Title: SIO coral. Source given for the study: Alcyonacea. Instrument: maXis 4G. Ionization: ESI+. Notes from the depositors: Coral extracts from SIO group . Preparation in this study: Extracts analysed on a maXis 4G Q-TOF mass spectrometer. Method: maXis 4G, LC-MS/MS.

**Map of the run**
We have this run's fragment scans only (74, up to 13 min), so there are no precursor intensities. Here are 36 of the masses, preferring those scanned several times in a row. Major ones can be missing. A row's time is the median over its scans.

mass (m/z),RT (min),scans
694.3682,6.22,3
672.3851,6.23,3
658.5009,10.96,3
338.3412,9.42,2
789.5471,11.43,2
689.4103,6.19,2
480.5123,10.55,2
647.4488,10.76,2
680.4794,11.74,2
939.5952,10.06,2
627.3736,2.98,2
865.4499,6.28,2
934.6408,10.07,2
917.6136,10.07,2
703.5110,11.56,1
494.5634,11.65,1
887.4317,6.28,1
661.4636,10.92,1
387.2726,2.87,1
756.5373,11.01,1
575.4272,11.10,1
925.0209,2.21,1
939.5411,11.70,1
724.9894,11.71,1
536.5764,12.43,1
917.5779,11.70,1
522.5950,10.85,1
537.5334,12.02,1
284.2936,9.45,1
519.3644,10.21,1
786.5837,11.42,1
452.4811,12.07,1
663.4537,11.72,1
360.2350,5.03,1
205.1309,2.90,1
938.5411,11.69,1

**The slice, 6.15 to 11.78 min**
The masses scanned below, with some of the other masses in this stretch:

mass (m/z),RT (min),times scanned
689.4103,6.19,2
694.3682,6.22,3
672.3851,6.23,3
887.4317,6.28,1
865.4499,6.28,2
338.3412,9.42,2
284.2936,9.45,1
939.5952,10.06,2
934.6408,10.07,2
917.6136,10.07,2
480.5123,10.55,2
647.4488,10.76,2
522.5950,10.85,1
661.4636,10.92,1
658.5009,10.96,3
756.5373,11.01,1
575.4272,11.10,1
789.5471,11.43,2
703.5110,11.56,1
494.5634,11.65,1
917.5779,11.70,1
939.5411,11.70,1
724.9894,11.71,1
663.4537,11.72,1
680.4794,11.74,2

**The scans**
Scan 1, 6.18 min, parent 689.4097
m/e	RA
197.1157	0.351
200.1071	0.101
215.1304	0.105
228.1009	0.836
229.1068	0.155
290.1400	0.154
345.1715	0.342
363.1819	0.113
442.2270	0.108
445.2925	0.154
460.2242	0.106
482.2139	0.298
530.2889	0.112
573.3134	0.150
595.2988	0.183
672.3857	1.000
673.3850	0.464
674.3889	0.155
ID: Likely palmyramide A, CCCC1OC(=O)C(C(C)C)N=C(O)C(C(C)C)N(C)C(=O)C2CCCN2C(=O)C(Cc2ccccc2)OC(=O)C(C)OC(=O)C1(C)C or a close isomer (C36H53N3O9, [M+NH4]+). (p = 0.75). Likely class: Peptidomimetics.
Structure candidates for C36H53N3O9 [M+NH4]+, most likely first: palmyramide A, CCCC1OC(=O)C(C(C)C)N=C(O)C(C(C)C)N(C)C(=O)C2CCCN2C(=O)C(Cc2ccccc2)OC(=O)C(C)OC(=O)C1(C)C, p=0.26; other, p=0.74

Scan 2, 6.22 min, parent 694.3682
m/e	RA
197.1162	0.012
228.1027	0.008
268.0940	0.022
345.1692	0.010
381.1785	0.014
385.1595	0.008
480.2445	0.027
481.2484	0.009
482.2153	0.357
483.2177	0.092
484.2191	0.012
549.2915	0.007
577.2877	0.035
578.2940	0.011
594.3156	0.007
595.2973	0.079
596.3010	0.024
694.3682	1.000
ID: Elutes with scan 1, and together they fit one molecule, C36H53N3O9, as [M+NH4]+ there and [M+Na]+ here. [M+Na]+ of C36H53N3O9, probably palmyramide A, CCCC1OC(=O)C(C(C)C)N=C(O)C(C(C)C)N(C)C(=O)C2CCCN2C(=O)C(Cc2ccccc2)OC(=O)C(C)OC(=O)C1(C)C. (p = 0.76).
Structure candidates for C36H53N3O9 [M+Na]+, most likely first: palmyramide A, CCCC1OC(=O)C(C(C)C)N=C(O)C(C(C)C)N(C)C(=O)C2CCCN2C(=O)C(Cc2ccccc2)OC(=O)C(C)OC(=O)C1(C)C, p=0.76; other, p=0.24

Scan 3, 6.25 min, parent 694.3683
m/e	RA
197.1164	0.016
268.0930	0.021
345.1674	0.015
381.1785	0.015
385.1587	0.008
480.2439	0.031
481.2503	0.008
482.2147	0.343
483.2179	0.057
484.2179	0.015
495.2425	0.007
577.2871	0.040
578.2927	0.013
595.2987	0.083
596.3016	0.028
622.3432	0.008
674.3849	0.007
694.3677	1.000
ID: Comes out with scan 1, and the two masses fit one molecule, C36H53N3O9, as [M+NH4]+ there and [M+Na]+ here. [M+Na]+ of C36H53N3O9, probably palmyramide A, CCCC1OC(=O)C(C(C)C)N=C(O)C(C(C)C)N(C)C(=O)C2CCCN2C(=O)C(Cc2ccccc2)OC(=O)C(C)OC(=O)C1(C)C. (p = 0.76).
Structure candidates for C36H53N3O9 [M+Na]+, most likely first: palmyramide A, CCCC1OC(=O)C(C(C)C)N=C(O)C(C(C)C)N(C)C(=O)C2CCCN2C(=O)C(Cc2ccccc2)OC(=O)C(C)OC(=O)C1(C)C, p=0.76; other, p=0.24

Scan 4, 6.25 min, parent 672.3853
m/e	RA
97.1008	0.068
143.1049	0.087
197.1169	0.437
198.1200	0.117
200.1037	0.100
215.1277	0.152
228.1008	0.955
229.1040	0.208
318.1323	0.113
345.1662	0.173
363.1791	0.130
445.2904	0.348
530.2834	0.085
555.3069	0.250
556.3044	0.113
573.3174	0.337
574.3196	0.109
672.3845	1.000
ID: Elutes with scan 1, and together they fit one molecule, C36H53N3O9, as [M+NH4]+ there and [M+H]+ here. Tentatively palmyramide A, CCCC1OC(=O)C(C(C)C)N=C(O)C(C(C)C)N(C)C(=O)C2CCCN2C(=O)C(Cc2ccccc2)OC(=O)C(C)OC(=O)C1(C)C (C36H53N3O9, [M+H]+). (p = 0.61). Likely class: Peptidomimetics.
Structure candidates for C36H53N3O9 [M+H]+, most likely first: palmyramide A, CCCC1OC(=O)C(C(C)C)N=C(O)C(C(C)C)N(C)C(=O)C2CCCN2C(=O)C(Cc2ccccc2)OC(=O)C(C)OC(=O)C1(C)C, p=0.61; other, p=0.39

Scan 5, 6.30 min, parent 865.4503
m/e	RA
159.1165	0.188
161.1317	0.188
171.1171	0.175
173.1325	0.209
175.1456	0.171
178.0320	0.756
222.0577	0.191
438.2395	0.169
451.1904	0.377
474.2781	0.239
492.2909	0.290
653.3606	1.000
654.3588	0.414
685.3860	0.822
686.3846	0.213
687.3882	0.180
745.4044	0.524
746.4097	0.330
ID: Neutral losses: C6H12O6 to 685.3860. Small ions: 173.1325 C13H17+, 171.1171 C13H15+, 161.1317 C12H17+, 159.1165 C12H15+.

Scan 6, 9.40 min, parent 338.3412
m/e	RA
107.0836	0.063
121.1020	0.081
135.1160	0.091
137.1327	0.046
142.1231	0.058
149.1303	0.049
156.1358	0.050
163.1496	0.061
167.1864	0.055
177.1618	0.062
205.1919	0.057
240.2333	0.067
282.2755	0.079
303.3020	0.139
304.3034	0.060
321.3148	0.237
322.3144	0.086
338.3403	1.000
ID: Neutral losses: NH3 to 321.3148. Likely formula C22H43NO ([M+H]+, ion C22H44NO+).

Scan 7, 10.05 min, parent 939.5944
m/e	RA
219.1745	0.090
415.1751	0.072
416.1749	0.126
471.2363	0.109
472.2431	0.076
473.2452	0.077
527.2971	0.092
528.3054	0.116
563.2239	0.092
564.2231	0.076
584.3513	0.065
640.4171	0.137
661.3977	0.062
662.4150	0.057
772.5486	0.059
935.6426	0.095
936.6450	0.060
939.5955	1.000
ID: [M+Na]+ of C56H84O10; a weak lead is CC(C)(C)c1cc(CCC(=O)OCC(CO)(COC(=O)CCc2cc(C(C)(C)C)c(O)c(C(C)(C)C)c2)COC(=O)CCc2cc(C(C)(C)C)c(O)c(C(C)(C)C)c2)cc(C(C)(C)C)c1O or something close to it. This scan alone may not settle the call. (p = 0.51).
Structure candidates for C56H84O10 [M+Na]+, most likely first: CC(C)(C)c1cc(CCC(=O)OCC(CO)(COC(=O)CCc2cc(C(C)(C)C)c(O)c(C(C)(C)C)c2)COC(=O)CCc2cc(C(C)(C)C)c(O)c(C(C)(C)C)c2)cc(C(C)(C)C)c1O, p=0.31; COCC(COC(=O)CCc1cc(C(C)C)c(O)c(C(C)(C)C)c1)(COC(=O)CCc1cc(C(C)(C)C)c(O)c(C(C)(C)C)c1)COC(=O)CCc1cc(C(C)(C)C)c(O)c(C(C)(C)C)c1, p=0.05; other, p=0.64

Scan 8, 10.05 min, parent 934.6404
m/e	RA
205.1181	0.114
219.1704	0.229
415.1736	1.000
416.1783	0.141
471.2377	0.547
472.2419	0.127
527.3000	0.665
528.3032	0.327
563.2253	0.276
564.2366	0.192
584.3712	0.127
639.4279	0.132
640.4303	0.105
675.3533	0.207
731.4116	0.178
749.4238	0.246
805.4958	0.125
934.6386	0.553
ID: Appears at about the same time as scan 7, and together they fit one molecule, C56H84O10, as [M+Na]+ there and [M+NH4]+ here. [M+NH4]+ of C56H84O10; a weak lead is CC(C)(C)c1cc(CCC(=O)OCC(CO)(COC(=O)CCc2cc(C(C)(C)C)c(O)c(C(C)(C)C)c2)COC(=O)CCc2cc(C(C)(C)C)c(O)c(C(C)(C)C)c2)cc(C(C)(C)C)c1O or something close to it. This ion alone may not settle the call. (p = 0.51)

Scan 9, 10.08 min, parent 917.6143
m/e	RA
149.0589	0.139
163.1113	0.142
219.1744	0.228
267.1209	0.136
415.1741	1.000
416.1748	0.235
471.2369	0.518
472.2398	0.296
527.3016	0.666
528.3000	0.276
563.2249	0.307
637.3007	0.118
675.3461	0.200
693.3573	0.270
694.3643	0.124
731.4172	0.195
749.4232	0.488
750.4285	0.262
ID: Appears at about the same time as scan 7, and together they fit one molecule, C56H84O10, as [M+Na]+ there and [M+H]+ here. Tentatively CC(C)(C)c1cc(CCC(=O)OCC(CO)(COC(=O)CCc2cc(C(C)(C)C)c(O)c(C(C)(C)C)c2)COC(=O)CCc2cc(C(C)(C)C)c(O)c(C(C)(C)C)c2)cc(C(C)(C)C)c1O (C56H84O10, [M+H]+). (p = 0.65).
Structure candidates for C56H84O10 [M+H]+, most likely first: CC(C)(C)c1cc(CCC(=O)OCC(CO)(COC(=O)CCc2cc(C(C)(C)C)c(O)c(C(C)(C)C)c2)COC(=O)CCc2cc(C(C)(C)C)c(O)c(C(C)(C)C)c2)cc(C(C)(C)C)c1O, p=0.65; other, p=0.35

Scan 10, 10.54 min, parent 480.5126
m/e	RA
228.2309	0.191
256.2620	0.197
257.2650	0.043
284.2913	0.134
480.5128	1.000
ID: Likely formula C32H65NO ([M+H]+, ion C32H66NO+). (p = 0.98).
Structure candidates for C32H65NO [M+H]+, most likely first: N-octadecyltetradecanamide, CCCCCCCCCCCCCCCCCCNC(=O)CCCCCCCCCCCCC, p=0.28; N-hexadecylhexadecanamide, CCCCCCCCCCCCCCCCNC(=O)CCCCCCCCCCCCCCC, p=0.24; N-tetradecyloctadecanamide, CCCCCCCCCCCCCCCCCC(=O)NCCCCCCCCCCCCCC, p=0.07; other, p=0.41

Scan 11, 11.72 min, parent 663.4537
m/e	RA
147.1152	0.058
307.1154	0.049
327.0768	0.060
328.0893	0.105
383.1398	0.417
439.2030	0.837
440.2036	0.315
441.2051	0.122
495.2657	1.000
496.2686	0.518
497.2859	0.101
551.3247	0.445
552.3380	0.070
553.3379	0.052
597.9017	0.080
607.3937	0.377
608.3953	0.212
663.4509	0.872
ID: Neutral formula C42H63O4P ([M+H]+); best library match Tris(2,4-di-tert-butylphenyl)phosphate, SMILES CC(C)(C)c1ccc(OP(=O)(Oc2ccc(C(C)(C)C)cc2C(C)(C)C)Oc2ccc(C(C)(C)C)cc2C(C)(C)C)c(C(C)(C)C)c1.

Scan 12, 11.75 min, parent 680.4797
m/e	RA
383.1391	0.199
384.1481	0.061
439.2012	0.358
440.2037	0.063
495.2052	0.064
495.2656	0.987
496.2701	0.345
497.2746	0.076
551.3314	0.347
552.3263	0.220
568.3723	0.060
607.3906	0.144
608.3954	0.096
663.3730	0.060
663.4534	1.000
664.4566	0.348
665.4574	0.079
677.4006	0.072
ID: Elutes with scan 11, and the two masses fit one molecule, C42H63O4P, as [M+H]+ there and [M+NH4]+ here. Neutral losses: NH3 to 663.4534. [M+NH4]+ of C42H63O4P, probably Tris(2,4-di-tert-butylphenyl)phosphate, CC(C)(C)c1ccc(OP(=O)(Oc2ccc(C(C)(C)C)cc2C(C)(C)C)Oc2ccc(C(C)(C)C)cc2C(C)(C)C)c(C(C)(C)C)c1. (p = 0.77).
Structure candidates for C42H63O4P [M+NH4]+, most likely first: Tris(2,4-di-tert-butylphenyl)phosphate, CC(C)(C)c1ccc(OP(=O)(Oc2ccc(C(C)(C)C)cc2C(C)(C)C)Oc2ccc(C(C)(C)C)cc2C(C)(C)C)c(C(C)(C)C)c1, p=0.77; other, p=0.23

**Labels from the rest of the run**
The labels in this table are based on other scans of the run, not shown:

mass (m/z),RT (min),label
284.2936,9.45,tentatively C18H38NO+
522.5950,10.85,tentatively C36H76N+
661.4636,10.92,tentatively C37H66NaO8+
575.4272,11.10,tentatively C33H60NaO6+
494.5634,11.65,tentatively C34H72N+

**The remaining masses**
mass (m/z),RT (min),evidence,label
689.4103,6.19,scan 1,"likely palmyramide A or an isomer, C36H53N3O9 [M+NH4]+"
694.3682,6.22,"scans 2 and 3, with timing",probably [M+Na]+ of the molecule that gives 689.4103 (likely palmyramide A or an isomer)
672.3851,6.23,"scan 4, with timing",probably [M+H]+ of the molecule that gives 689.4103 (likely palmyramide A or an isomer)
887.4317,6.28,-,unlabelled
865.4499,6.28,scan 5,unlabelled
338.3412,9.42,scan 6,probably C22H43NO [M+H]+
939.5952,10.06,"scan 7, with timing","probably [M+Na]+ of the molecule that gives 917.6136 (C56H84O10), usually a lab contaminant"
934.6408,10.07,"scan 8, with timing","probably [M+NH4]+ of the molecule that gives 917.6136 (C56H84O10), usually a lab contaminant"
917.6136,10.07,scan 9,"tentatively CC(C)(C)c1cc(CCC(=O)OCC(CO)(COC(=O)CCc2cc(C(C)(C)C)c(O)c(C(C)(C)C)c2)COC(=O)CCc2cc(C(C)(C)C)c(O)c(C(C)(C)C)c2)cc(C(C)(C)C)c1O, C56H84O10 [M+H]+, usually a lab contaminant"
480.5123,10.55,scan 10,probably C32H65NO [M+H]+
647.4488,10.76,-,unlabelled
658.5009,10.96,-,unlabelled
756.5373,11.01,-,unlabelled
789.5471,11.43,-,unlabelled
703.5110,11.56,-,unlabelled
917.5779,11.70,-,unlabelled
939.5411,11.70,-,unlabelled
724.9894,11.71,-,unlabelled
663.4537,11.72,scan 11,"putatively Tris(2,4-di-tert-butylphenyl)phosphate, C42H63O4P [M+H]+, usually a lab contaminant"
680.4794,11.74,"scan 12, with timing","probably [M+NH4]+ of the molecule that gives 663.4537 (putatively Tris(2,4-di-tert-butylphenyl)phosphate), usually a lab contaminant"

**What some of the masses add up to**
- At 6.19 min, 3 masses probably come from one molecule, likely palmyramide A or an isomer (C36H53N3O9): 689.4103 [M+NH4]+, 672.3851 [M+H]+ and 694.3682 [M+Na]+.
- At 10.07 min, 3 masses probably come from one molecule, tentatively CC(C)(C)c1cc(CCC(=O)OCC(CO)(COC(=O)CCc2cc(C(C)(C)C)c(O)c(C(C)(C)C)c2)COC(=O)CCc2cc(C(C)(C)C)c(O)c(C(C)(C)C)c2)cc(C(C)(C)C)c1O (C56H84O10), usually a lab contaminant: 917.6136 [M+H]+, 939.5952 [M+Na]+ and 934.6408 [M+NH4]+.
- At 11.72 min, 2 masses probably come from one molecule, putatively Tris(2,4-di-tert-butylphenyl)phosphate (C42H63O4P), usually a lab contaminant: 663.4537 [M+H]+ and 680.4794 [M+NH4]+.